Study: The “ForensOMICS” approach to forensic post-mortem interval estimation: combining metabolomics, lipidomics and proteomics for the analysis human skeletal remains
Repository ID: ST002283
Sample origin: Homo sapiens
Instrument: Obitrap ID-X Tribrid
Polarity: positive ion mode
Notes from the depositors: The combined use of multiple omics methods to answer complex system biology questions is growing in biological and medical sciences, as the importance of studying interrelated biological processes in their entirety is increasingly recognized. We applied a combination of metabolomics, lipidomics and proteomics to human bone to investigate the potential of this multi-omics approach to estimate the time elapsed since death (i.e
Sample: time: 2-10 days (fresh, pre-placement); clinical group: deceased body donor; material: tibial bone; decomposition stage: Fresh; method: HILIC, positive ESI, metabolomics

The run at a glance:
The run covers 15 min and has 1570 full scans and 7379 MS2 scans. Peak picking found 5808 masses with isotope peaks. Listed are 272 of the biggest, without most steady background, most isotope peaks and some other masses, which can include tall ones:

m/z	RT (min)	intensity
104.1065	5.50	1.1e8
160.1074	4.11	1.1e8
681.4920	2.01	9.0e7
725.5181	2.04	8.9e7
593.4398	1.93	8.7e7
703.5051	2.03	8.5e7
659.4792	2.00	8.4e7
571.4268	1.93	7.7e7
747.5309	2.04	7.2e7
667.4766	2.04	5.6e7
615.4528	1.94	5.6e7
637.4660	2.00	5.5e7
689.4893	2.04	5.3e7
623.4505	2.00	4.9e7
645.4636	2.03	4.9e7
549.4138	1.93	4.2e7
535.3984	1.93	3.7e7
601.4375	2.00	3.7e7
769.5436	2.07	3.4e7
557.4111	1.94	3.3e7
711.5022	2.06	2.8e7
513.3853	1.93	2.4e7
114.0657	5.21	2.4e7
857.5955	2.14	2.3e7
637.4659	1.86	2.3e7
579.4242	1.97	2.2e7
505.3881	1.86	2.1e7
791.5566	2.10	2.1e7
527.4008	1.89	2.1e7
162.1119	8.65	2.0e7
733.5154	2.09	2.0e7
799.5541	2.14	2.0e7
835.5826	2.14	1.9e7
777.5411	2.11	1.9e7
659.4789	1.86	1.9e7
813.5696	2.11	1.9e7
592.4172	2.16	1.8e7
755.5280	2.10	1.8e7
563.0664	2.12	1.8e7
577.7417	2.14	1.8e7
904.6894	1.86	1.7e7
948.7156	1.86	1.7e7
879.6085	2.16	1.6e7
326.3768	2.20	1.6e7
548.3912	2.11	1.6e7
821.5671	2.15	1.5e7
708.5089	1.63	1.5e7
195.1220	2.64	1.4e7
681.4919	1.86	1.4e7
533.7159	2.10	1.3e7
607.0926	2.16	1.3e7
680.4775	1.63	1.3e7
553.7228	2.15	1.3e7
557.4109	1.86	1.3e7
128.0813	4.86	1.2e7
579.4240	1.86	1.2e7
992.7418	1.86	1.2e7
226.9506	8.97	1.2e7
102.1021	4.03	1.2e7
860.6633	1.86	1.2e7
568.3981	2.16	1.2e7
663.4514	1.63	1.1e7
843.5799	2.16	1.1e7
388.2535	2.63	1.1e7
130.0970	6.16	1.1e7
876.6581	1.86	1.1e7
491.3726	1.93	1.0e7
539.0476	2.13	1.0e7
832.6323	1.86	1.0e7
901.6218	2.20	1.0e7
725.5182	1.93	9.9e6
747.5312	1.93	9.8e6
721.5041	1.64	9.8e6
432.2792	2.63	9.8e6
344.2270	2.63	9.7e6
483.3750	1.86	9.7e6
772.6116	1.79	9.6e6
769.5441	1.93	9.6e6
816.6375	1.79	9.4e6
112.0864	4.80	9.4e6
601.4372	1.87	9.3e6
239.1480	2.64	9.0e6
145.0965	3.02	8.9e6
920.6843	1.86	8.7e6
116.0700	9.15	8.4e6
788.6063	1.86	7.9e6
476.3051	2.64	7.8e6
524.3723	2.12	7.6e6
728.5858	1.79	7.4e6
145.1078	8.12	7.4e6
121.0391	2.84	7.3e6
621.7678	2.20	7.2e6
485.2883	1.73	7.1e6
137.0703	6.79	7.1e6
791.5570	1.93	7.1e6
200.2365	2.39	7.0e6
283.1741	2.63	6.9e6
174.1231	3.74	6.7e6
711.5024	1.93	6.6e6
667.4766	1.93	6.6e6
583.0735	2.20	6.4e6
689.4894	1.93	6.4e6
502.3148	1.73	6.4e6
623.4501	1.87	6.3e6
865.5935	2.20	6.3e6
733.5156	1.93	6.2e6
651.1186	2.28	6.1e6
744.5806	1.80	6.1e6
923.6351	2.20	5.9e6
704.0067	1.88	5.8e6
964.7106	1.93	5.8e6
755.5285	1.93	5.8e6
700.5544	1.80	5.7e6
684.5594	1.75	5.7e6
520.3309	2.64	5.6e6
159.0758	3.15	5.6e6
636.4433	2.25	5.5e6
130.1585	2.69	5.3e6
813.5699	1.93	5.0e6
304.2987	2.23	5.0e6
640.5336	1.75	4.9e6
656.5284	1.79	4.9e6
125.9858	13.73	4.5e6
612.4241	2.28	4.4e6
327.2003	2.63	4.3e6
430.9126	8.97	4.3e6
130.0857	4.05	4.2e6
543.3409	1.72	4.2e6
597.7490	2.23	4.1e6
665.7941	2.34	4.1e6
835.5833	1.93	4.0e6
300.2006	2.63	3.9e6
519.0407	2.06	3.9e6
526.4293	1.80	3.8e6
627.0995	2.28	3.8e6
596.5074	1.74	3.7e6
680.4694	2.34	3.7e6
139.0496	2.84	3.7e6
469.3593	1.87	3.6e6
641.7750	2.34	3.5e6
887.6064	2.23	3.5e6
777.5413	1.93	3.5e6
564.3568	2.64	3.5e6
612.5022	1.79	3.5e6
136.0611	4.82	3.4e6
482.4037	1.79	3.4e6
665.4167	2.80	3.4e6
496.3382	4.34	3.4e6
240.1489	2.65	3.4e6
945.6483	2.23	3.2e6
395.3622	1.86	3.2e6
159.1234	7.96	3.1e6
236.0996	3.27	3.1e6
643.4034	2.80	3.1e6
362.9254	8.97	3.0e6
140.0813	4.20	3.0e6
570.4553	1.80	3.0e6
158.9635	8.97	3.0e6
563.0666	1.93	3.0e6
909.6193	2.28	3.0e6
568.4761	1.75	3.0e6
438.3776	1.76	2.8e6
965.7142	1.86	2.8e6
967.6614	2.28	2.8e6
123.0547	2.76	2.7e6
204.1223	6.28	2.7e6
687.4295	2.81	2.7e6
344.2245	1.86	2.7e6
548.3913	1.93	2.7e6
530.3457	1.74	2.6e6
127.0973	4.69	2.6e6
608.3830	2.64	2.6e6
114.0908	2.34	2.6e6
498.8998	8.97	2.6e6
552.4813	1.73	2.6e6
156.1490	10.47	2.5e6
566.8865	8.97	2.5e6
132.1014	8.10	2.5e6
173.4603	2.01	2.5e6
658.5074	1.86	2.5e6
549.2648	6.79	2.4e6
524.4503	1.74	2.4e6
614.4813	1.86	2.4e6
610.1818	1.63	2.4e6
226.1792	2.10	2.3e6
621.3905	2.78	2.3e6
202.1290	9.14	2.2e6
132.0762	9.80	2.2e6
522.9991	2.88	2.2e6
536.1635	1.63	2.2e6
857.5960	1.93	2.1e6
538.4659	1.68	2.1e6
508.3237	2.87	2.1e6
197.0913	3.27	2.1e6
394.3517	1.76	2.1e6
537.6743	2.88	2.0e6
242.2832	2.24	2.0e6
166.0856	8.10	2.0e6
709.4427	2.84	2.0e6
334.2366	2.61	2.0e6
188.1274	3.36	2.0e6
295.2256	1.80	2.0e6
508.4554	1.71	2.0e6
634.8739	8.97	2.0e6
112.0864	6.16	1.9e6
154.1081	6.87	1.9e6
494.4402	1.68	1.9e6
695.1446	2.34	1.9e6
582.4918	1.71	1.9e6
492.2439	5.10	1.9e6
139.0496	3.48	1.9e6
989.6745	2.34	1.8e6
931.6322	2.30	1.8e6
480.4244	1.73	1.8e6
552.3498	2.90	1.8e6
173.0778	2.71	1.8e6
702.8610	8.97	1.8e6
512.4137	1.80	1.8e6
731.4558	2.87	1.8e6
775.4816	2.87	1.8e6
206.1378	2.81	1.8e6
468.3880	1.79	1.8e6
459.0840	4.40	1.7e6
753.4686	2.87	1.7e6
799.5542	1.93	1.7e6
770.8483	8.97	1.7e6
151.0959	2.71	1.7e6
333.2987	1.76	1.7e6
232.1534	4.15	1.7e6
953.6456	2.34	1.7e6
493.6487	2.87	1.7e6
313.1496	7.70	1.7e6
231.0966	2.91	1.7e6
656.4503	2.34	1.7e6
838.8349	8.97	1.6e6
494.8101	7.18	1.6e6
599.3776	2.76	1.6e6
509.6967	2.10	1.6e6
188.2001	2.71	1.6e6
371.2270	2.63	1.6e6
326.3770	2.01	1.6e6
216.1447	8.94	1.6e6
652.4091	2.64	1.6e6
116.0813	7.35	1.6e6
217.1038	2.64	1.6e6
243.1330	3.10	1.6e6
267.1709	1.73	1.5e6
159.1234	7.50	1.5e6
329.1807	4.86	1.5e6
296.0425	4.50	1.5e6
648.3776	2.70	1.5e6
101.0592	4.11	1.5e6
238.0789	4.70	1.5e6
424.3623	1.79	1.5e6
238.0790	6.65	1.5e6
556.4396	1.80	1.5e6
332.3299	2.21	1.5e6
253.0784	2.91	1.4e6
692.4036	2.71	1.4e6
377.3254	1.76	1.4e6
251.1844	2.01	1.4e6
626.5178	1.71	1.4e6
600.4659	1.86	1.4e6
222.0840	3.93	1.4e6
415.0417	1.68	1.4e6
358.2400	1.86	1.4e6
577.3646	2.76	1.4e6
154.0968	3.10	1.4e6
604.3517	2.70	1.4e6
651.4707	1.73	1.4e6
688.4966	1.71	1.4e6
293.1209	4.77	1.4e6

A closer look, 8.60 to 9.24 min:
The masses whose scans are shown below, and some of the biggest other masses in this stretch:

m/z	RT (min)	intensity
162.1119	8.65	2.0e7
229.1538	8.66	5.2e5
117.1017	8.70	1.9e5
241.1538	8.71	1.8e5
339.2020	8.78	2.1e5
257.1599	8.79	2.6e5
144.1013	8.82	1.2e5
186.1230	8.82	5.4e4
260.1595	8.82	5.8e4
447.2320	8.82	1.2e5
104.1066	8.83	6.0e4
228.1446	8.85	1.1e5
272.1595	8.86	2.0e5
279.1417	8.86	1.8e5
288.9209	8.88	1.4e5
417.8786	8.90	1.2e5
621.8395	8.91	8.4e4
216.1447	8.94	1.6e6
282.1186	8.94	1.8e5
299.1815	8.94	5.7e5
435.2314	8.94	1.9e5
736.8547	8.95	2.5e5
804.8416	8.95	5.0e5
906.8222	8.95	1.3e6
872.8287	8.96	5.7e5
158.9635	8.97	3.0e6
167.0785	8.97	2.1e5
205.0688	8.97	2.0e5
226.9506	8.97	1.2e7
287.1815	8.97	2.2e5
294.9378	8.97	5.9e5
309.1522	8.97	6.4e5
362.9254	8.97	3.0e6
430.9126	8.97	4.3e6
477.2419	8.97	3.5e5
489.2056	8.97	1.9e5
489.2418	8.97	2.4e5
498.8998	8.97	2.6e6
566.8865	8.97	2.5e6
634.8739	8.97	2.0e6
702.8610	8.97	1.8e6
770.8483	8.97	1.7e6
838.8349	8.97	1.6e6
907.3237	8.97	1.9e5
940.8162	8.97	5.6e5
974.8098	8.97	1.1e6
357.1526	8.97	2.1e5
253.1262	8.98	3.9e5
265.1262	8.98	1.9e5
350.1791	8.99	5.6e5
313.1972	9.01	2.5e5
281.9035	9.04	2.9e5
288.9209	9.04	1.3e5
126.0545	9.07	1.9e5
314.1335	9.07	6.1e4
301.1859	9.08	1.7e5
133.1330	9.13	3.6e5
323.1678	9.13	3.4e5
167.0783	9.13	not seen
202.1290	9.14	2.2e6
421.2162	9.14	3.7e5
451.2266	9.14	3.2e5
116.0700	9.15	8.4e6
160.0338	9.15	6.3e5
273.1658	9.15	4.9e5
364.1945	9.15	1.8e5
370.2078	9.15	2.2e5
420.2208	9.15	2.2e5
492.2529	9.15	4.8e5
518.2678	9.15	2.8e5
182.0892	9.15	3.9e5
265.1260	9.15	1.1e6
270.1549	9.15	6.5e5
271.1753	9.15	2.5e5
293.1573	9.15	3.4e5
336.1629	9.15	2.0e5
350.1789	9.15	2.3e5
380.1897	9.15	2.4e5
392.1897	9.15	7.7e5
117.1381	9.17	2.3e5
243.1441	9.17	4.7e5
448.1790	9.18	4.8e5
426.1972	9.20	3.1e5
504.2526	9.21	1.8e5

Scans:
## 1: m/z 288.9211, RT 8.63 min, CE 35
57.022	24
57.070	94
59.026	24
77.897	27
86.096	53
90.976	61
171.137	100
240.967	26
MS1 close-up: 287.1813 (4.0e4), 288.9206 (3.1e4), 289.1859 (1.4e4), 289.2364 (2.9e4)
No confident match or formula. The spectrum may be mixed.

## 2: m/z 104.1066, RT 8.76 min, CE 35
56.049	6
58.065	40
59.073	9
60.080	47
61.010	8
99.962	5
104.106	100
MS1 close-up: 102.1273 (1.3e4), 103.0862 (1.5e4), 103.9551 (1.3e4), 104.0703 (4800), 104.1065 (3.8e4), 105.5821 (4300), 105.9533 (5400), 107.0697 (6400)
[M]+ of C5H14NO; a weak lead is Choline, C[N+](C)(C)CCO or something close to it. Likely class: Organonitrogen compounds.
Ranked candidates for C5H14NO [M]+: Choline, C[N+](C)(C)CCO: 0.45; none of these: 0.55
Fragment ions: 56.049 C3H6N+; 58.065 C3H8N+; 60.080 C3H10N+; 104.106 precursor

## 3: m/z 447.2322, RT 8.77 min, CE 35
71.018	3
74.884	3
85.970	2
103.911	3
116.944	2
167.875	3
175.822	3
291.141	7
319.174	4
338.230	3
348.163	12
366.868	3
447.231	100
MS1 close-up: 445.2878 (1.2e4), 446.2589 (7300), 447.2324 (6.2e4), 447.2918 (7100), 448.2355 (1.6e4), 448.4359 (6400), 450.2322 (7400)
Likely formula C19H32N6O5 ([M+Na]+, ion C19H32N6NaO5+). This ion alone may not settle the call.
Fragment ions: 291.141 C12H20N4NaO3+; 319.174 C16H23N4O3+; 338.230 C18H29N5Na+; 348.163 C14H23N5NaO4+; 447.231 precursor

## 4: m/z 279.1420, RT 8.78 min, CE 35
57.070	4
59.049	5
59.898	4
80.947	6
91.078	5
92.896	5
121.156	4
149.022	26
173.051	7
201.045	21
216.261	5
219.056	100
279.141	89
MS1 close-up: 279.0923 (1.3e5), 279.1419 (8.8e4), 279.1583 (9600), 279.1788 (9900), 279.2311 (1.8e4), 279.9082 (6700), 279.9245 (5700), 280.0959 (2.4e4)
Ion formula C11H20N4NaO3+; adduct and structure open. This ion alone may not settle the call. The spectrum may be mixed.

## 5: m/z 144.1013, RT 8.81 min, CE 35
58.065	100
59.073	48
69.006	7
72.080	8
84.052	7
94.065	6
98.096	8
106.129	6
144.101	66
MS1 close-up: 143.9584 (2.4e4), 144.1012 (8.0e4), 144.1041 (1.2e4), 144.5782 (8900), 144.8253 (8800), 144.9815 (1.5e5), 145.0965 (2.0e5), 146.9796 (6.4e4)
Ion formula C7H14NO2+; adduct and structure open.
Fragment ions: 58.065 C3H8N+; 72.080 C4H10N+; 94.065 C6H8N+; 98.096 C6H12N+; 144.101 precursor

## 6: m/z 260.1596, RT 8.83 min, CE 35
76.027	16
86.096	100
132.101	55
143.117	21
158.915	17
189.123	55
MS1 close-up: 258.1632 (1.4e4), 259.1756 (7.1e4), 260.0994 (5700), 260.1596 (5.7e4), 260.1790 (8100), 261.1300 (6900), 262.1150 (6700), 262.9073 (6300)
Likely formula C11H21N3O4 ([M+H]+, ion C11H22N3O4+). Likely class: Polypeptides.
Ranked candidates for C11H21N3O4 [M+H]+: Ala-Gly-Leu, CC(C)CC(NC(=O)CNC(=O)C(C)N)C(=O)O: 0.45; Ala-Gly-Ile, CCC(C)C(NC(=O)CNC(=O)C(C)N)C(=O)O: 0.07; none of these: 0.48
Fragment ions: 86.096 C5H12N+; 132.101 C6H14NO2+; 143.117 C7H15N2O+; 189.123 C8H17N2O3+

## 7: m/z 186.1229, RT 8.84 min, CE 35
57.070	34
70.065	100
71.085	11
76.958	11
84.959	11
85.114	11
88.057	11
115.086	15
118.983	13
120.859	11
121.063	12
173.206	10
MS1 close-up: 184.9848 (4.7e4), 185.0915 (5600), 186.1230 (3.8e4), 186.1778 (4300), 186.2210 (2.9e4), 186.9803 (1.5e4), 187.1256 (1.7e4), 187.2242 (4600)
Not annotated.

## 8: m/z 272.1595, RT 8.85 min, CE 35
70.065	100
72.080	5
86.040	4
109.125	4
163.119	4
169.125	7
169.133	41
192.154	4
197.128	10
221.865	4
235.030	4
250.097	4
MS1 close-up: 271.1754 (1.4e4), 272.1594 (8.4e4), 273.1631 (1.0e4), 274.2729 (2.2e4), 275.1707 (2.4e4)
[M+H]+ of C12H21N3O4; probably Pro-Val-Gly, CC(C)C(NC(=O)C1CCCN1)C(=O)NCC(=O)O or a near isomer. Likely class: Carboxylic acids and derivatives.
Fragment ions: 70.065 C4H8N+; 72.080 C4H10N+; 169.133 C9H17N2O+; 197.128 C10H17N2O2+

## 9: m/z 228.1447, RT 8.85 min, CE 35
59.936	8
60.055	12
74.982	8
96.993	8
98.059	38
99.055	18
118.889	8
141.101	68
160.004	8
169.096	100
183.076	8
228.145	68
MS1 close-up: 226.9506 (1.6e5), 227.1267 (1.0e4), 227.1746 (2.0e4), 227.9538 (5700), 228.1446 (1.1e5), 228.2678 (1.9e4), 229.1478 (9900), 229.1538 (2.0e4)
Likely formula C9H17N5O2 ([M+H]+, ion C9H18N5O2+). Likely class: Carboxylic acids and derivatives.
Ranked candidates for C9H17N5O2 [M+H]+: CC1NC(=O)C(CCCNC(=N)N)NC1=O (in silico): 0.15; none of these: 0.85
Fragment ions: 98.059 C5H8NO+; 99.055 C4H7N2O+; 141.101 C7H13N2O+; 169.096 C8H13N2O2+; 228.145 precursor

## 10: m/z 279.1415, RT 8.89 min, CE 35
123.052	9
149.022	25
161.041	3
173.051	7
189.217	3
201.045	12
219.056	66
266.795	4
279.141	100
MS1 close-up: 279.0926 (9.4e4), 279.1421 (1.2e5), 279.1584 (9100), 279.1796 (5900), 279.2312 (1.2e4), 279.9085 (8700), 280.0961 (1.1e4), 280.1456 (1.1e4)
Ion formula C11H20N4NaO3+; adduct and structure open. This ion alone may not settle the call. The spectrum may be mixed.

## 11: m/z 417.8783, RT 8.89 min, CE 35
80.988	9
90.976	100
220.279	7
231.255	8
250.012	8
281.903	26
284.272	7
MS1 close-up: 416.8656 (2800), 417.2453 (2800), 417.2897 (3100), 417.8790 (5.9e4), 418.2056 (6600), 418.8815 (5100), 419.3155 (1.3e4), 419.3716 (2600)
Likely inorganic or metal-containing ion. This scan alone may not settle the call.

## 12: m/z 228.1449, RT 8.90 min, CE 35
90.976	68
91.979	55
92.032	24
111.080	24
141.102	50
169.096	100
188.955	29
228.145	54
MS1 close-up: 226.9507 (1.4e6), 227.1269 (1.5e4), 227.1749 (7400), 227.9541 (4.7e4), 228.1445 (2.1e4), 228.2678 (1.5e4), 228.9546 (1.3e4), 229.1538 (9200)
Best ion formula, uncertain: C9H18N5O2+. The spectrum may be mixed.

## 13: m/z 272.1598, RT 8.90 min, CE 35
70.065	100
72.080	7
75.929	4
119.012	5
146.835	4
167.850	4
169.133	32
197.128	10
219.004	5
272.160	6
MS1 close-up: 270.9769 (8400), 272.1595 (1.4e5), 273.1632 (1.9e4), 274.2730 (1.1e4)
[M+H]+ of C12H21N3O4; probably Pro-Val-Gly, CC(C)C(NC(=O)C1CCCN1)C(=O)NCC(=O)O or a near isomer. Likely class: Carboxylic acids and derivatives.
Fragment ions: 70.065 C4H8N+; 72.080 C4H10N+; 169.133 C9H17N2O+; 197.128 C10H17N2O2+; 272.160 precursor

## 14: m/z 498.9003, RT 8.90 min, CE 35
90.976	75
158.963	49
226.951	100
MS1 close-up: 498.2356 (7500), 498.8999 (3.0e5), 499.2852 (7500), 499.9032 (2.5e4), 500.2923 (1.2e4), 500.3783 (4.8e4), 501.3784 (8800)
Likely salt cluster ion.

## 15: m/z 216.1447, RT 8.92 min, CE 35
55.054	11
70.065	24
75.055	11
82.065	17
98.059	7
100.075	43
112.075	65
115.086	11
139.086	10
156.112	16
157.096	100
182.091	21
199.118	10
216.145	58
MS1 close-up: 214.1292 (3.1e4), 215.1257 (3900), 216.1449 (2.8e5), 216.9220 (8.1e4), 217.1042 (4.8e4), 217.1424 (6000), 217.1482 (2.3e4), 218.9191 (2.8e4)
Likely NC(=O)CNC(=O)CCCCN=C(N)N (C8H17N5O2, [M+H]+). Likely class: Carboxylic acids and derivatives.
Ranked candidates for C8H17N5O2 [M+H]+: NC(=O)CNC(=O)CCCCN=C(N)N: 0.71; NCC(=O)NC(C=O)CCCN=C(N)N: 0.05; none of these: 0.24
Fragment ions: 55.054 C4H7+; 70.065 C4H8N+; 75.055 C2H7N2O+; 82.065 C5H8N+; 98.059 C5H8NO+; 100.075 C5H10NO+; 112.075 C6H10NO+; 115.086 C5H11N2O+; 139.086 C7H11N2O+; 156.112 C7H14N3O+; 157.096 C7H13N2O2+ from *CCCCC(=O)NCC(N)=O; 199.118 C8H15N4O2+; 216.145 precursor

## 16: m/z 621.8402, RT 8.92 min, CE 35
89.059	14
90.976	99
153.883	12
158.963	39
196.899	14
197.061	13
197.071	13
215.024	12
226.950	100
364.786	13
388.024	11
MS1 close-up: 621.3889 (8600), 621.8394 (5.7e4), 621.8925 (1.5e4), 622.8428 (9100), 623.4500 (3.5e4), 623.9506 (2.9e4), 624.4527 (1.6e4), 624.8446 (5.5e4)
Likely inorganic or metal-containing ion.

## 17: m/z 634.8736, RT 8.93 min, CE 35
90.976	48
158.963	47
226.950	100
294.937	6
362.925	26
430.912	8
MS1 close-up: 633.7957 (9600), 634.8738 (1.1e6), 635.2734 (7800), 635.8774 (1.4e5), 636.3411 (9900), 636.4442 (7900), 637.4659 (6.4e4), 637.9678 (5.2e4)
Likely salt cluster ion.

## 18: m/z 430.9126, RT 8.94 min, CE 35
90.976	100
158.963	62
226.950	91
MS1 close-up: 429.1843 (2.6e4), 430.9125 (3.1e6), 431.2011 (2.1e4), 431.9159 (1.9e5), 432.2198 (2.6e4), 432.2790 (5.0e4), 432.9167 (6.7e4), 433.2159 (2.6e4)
Likely salt cluster ion.

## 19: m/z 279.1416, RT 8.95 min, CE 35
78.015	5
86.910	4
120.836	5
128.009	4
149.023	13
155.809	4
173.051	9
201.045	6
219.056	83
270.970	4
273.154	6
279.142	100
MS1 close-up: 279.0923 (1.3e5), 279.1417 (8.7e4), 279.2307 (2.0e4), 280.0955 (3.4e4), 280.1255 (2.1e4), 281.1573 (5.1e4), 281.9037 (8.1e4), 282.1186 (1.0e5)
Ion formula C11H20N4NaO3+; adduct and structure open. This ion alone may not settle the call. The spectrum may be mixed.

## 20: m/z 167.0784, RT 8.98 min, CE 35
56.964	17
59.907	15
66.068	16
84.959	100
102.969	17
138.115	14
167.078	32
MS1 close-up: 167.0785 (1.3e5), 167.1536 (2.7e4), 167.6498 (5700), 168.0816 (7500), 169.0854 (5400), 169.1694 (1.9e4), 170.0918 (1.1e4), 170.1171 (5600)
Likely inorganic or metal-containing ion.

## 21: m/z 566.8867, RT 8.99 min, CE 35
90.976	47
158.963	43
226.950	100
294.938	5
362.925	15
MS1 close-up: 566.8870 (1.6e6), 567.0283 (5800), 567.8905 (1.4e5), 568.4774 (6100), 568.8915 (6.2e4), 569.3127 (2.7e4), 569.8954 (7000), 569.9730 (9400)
Likely salt cluster ion.

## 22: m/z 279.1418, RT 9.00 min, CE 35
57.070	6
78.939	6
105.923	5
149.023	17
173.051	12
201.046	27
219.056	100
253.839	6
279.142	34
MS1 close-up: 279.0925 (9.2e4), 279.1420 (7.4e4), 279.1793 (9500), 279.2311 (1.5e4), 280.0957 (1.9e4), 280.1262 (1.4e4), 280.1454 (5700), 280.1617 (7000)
Ion formula C11H20N4NaO3+; adduct and structure open. This ion alone may not settle the call. The spectrum may be mixed.

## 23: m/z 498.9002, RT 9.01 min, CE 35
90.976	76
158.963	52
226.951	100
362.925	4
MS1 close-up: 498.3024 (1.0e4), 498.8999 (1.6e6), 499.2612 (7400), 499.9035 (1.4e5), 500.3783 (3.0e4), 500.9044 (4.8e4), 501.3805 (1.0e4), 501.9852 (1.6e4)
Likely salt cluster ion.

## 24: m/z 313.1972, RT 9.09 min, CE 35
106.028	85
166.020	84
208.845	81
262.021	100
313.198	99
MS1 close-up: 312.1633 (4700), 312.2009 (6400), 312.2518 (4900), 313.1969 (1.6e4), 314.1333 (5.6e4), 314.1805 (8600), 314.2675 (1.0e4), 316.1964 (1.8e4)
Ion formula C13H25N6O3+; adduct and structure open. This scan alone may not settle the call. Some main peaks are unassigned, so the spectrum may be mixed.

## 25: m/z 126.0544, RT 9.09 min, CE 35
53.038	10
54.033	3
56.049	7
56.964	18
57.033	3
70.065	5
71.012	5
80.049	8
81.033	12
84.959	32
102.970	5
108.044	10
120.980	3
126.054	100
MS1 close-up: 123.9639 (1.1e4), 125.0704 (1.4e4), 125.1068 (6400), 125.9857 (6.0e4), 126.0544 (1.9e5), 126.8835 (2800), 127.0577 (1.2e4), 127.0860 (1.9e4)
Likely formula C6H7NO2 ([M+H]+, ion C6H8NO2+).
Ranked candidates for C6H7NO2 [M+H]+: 7-methyl-4H-1,4-oxazepin-5-one, CC1=CC(=O)NC=CO1: 0.09; 2-methyl-4H-1,4-oxazepin-5-one, CC1=CNC(=O)C=CO1: 0.06; Cc1occc(=O)c1N (in silico): 0.04; 2-methyl-1,4-oxazepin-6-ol, CC1=CN=CC(O)=CO1: 0.03; Cc1c(N)occc1=O (in silico): 0.03; none of these: 0.75
Fragment ions: 53.038 C4H5+; 54.033 C3H4N+; 56.049 C3H6N+; 57.033 C3H5O+; 70.065 C4H8N+; 71.012 C3H3O2+; 80.049 C5H6N+; 81.033 C5H5O+; 108.044 C6H6NO+; 126.054 precursor

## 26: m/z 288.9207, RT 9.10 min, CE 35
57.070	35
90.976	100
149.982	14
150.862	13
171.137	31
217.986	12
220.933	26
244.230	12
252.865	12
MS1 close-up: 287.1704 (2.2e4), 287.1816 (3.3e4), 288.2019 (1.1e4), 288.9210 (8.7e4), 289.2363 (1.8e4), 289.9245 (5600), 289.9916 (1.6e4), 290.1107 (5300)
Unassigned.

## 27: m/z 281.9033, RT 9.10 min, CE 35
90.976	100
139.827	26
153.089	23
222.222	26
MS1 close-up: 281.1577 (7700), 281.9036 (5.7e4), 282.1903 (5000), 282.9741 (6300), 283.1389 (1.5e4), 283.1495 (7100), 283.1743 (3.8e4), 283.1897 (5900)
Likely inorganic or metal-containing ion.

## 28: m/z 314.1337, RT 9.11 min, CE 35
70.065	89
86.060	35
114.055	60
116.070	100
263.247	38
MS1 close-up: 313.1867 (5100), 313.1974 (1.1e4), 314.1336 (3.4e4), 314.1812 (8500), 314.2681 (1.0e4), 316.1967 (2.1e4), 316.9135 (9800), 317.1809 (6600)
Best ion formula, uncertain: C13H20N3O6+.
Fragment ions: 70.065 C4H8N+; 86.060 C4H8NO+; 114.055 C5H8NO2+; 116.070 C5H10NO2+

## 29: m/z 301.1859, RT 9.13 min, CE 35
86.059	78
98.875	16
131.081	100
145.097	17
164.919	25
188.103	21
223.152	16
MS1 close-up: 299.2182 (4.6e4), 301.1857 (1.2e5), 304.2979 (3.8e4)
Likely formula C13H24N4O4 ([M+H]+, ion C13H25N4O4+). This scan alone may not settle the call.
Ranked candidates for C13H24N4O4 [M+H]+: CC(C)CC(N)C(=O)NCC(=O)N1CC(O)CC1C(N)=O (in silico): 0.13; CCC(C)C(N)C(=O)NCC(=O)N1CC(O)CC1C(N)=O (in silico): 0.07; none of these: 0.80
Fragment ions: 86.059 C4H8NO+; 131.081 C5H11N2O2+; 145.097 C6H13N2O2+; 188.103 C7H14N3O3+

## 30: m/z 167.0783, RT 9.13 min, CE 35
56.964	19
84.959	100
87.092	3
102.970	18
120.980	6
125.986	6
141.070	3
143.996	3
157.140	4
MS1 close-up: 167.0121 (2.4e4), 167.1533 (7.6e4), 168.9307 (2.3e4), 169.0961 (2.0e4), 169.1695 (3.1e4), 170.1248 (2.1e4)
Likely inorganic or metal-containing ion.

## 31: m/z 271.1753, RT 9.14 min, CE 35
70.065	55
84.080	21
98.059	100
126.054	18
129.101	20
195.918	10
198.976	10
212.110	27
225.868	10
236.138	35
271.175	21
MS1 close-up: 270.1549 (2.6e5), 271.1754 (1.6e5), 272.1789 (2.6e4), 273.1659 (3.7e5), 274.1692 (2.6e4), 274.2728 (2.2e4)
Likely formula C12H22N4O3 ([M+H]+, ion C12H23N4O3+).
Ranked candidates for C12H22N4O3 [M+H]+: NCCCCC(NC(=O)C1CCCN1C=O)C(N)=O (in silico): 0.20; none of these: 0.80
Fragment ions: 70.065 C4H8N+; 84.080 C5H10N+; 98.059 C5H8NO+; 126.054 C6H8NO2+; 129.101 C6H13N2O+; 236.138 C12H18N3O2+; 271.175 precursor

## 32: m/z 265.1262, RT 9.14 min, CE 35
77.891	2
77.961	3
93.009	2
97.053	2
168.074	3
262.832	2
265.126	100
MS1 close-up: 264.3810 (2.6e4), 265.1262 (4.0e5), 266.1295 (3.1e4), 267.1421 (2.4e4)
Ion formula C10H18N4NaO3+; adduct and structure open. This ion alone may not settle the call.

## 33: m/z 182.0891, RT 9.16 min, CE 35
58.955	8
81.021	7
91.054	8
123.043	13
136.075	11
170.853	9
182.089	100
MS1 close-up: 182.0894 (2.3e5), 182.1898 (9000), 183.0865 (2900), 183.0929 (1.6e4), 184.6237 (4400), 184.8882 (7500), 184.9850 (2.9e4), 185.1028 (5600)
Ion formula C6H13N3NaO2+; adduct and structure open. This ion alone may not settle the call.

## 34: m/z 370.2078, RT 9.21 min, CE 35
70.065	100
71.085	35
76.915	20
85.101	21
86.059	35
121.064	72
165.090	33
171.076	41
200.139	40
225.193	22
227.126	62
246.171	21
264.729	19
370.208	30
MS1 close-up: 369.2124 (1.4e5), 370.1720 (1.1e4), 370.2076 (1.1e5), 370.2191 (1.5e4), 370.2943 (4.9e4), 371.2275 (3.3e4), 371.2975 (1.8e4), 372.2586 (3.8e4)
Not annotated.

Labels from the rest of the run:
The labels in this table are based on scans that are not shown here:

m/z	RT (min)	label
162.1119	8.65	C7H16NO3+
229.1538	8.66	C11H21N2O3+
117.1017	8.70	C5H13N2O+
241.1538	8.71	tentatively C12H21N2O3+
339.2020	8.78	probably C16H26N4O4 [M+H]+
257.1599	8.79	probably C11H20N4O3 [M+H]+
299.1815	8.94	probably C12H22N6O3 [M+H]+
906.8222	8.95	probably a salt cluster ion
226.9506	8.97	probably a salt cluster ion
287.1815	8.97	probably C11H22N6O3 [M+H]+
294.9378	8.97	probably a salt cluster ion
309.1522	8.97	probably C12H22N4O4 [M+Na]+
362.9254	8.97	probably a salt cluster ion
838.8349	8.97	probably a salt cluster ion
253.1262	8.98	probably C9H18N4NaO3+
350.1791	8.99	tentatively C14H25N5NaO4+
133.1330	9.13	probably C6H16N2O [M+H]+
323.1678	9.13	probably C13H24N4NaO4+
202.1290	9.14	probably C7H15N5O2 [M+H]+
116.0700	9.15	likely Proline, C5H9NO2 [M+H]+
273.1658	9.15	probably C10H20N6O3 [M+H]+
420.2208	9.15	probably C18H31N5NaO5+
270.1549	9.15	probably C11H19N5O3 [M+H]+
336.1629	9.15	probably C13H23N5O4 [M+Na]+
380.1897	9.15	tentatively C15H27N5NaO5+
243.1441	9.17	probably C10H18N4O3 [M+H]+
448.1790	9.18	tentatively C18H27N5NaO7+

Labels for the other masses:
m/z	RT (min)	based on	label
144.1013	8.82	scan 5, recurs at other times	C7H14NO2+ (perhaps background, or a peak's tail)
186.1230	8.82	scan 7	unknown
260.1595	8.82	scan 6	probably C11H21N3O4 [M+H]+
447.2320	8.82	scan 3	probably C19H32N6O5 [M+Na]+
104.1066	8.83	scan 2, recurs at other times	tentatively Choline or an isomer, C5H14NO [M]+ (perhaps background, or a peak's tail)
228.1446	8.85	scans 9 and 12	probably C9H17N5O2 [M+H]+
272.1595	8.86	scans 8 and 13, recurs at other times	likely Pro-Val-Gly or an isomer, C12H21N3O4 [M+H]+ (perhaps background, or a peak's tail)
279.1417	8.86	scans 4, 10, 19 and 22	probably C11H20N4NaO3+ (the spectrum may be mixed)
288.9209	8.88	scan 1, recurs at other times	unknown (perhaps background, or a peak's tail)
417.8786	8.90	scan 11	probably an inorganic or metal-containing ion
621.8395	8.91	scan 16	probably an inorganic or metal-containing ion
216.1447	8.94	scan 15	likely NC(=O)CNC(=O)CCCCN=C(N)N, C8H17N5O2 [M+H]+
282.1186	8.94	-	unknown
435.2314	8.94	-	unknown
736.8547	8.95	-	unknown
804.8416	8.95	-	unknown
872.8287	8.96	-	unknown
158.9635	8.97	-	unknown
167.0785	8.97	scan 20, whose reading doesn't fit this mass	unknown
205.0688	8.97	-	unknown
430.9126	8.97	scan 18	probably a salt cluster ion
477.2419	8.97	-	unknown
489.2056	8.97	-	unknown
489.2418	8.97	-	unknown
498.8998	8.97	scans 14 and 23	probably a salt cluster ion
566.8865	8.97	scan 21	probably a salt cluster ion
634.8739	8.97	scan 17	probably a salt cluster ion
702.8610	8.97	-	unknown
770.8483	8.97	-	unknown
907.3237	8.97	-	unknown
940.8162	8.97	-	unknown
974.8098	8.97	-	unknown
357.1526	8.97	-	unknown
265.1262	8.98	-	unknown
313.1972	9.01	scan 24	probably C13H25N6O3+ (the spectrum may be mixed)
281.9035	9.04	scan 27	probably an inorganic or metal-containing ion
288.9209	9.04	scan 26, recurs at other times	unknown (perhaps background, or a peak's tail)
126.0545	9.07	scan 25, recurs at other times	probably C6H7NO2 [M+H]+ (perhaps background, or a peak's tail)
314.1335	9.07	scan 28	tentatively C13H20N3O6+
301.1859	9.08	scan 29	probably C13H24N4O4 [M+H]+
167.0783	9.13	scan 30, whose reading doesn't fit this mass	unknown
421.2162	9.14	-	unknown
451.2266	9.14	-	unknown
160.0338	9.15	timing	probably [M+2Na-H]+ of the molecule that gives 116.0700 (likely Proline)
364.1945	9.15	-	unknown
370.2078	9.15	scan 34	unknown
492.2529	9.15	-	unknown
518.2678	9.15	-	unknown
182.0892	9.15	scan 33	probably C6H13N3NaO2+
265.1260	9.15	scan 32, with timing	probably [M+Na]+ of the molecule that gives 243.1441 (C10H18N4O3)
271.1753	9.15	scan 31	probably C12H22N4O3 [M+H]+
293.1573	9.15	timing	probably [M+Na]+ of the molecule that gives 271.1753 (C12H22N4O3)
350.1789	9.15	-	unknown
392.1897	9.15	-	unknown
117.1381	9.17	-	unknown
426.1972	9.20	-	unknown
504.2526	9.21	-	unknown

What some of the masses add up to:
- At 9.15 min, 2 masses probably come from one molecule, likely Proline (C5H9NO2): 116.0700 [M+H]+ and 160.0338 [M+2Na-H]+.
- At 9.15 min, 2 masses probably come from one molecule, C12H22N4O3: 271.1753 [M+H]+ and 293.1573 [M+Na]+.
- At 9.17 min, 2 masses probably come from one molecule, C10H18N4O3: 243.1441 [M+H]+ and 265.1260 [M+Na]+.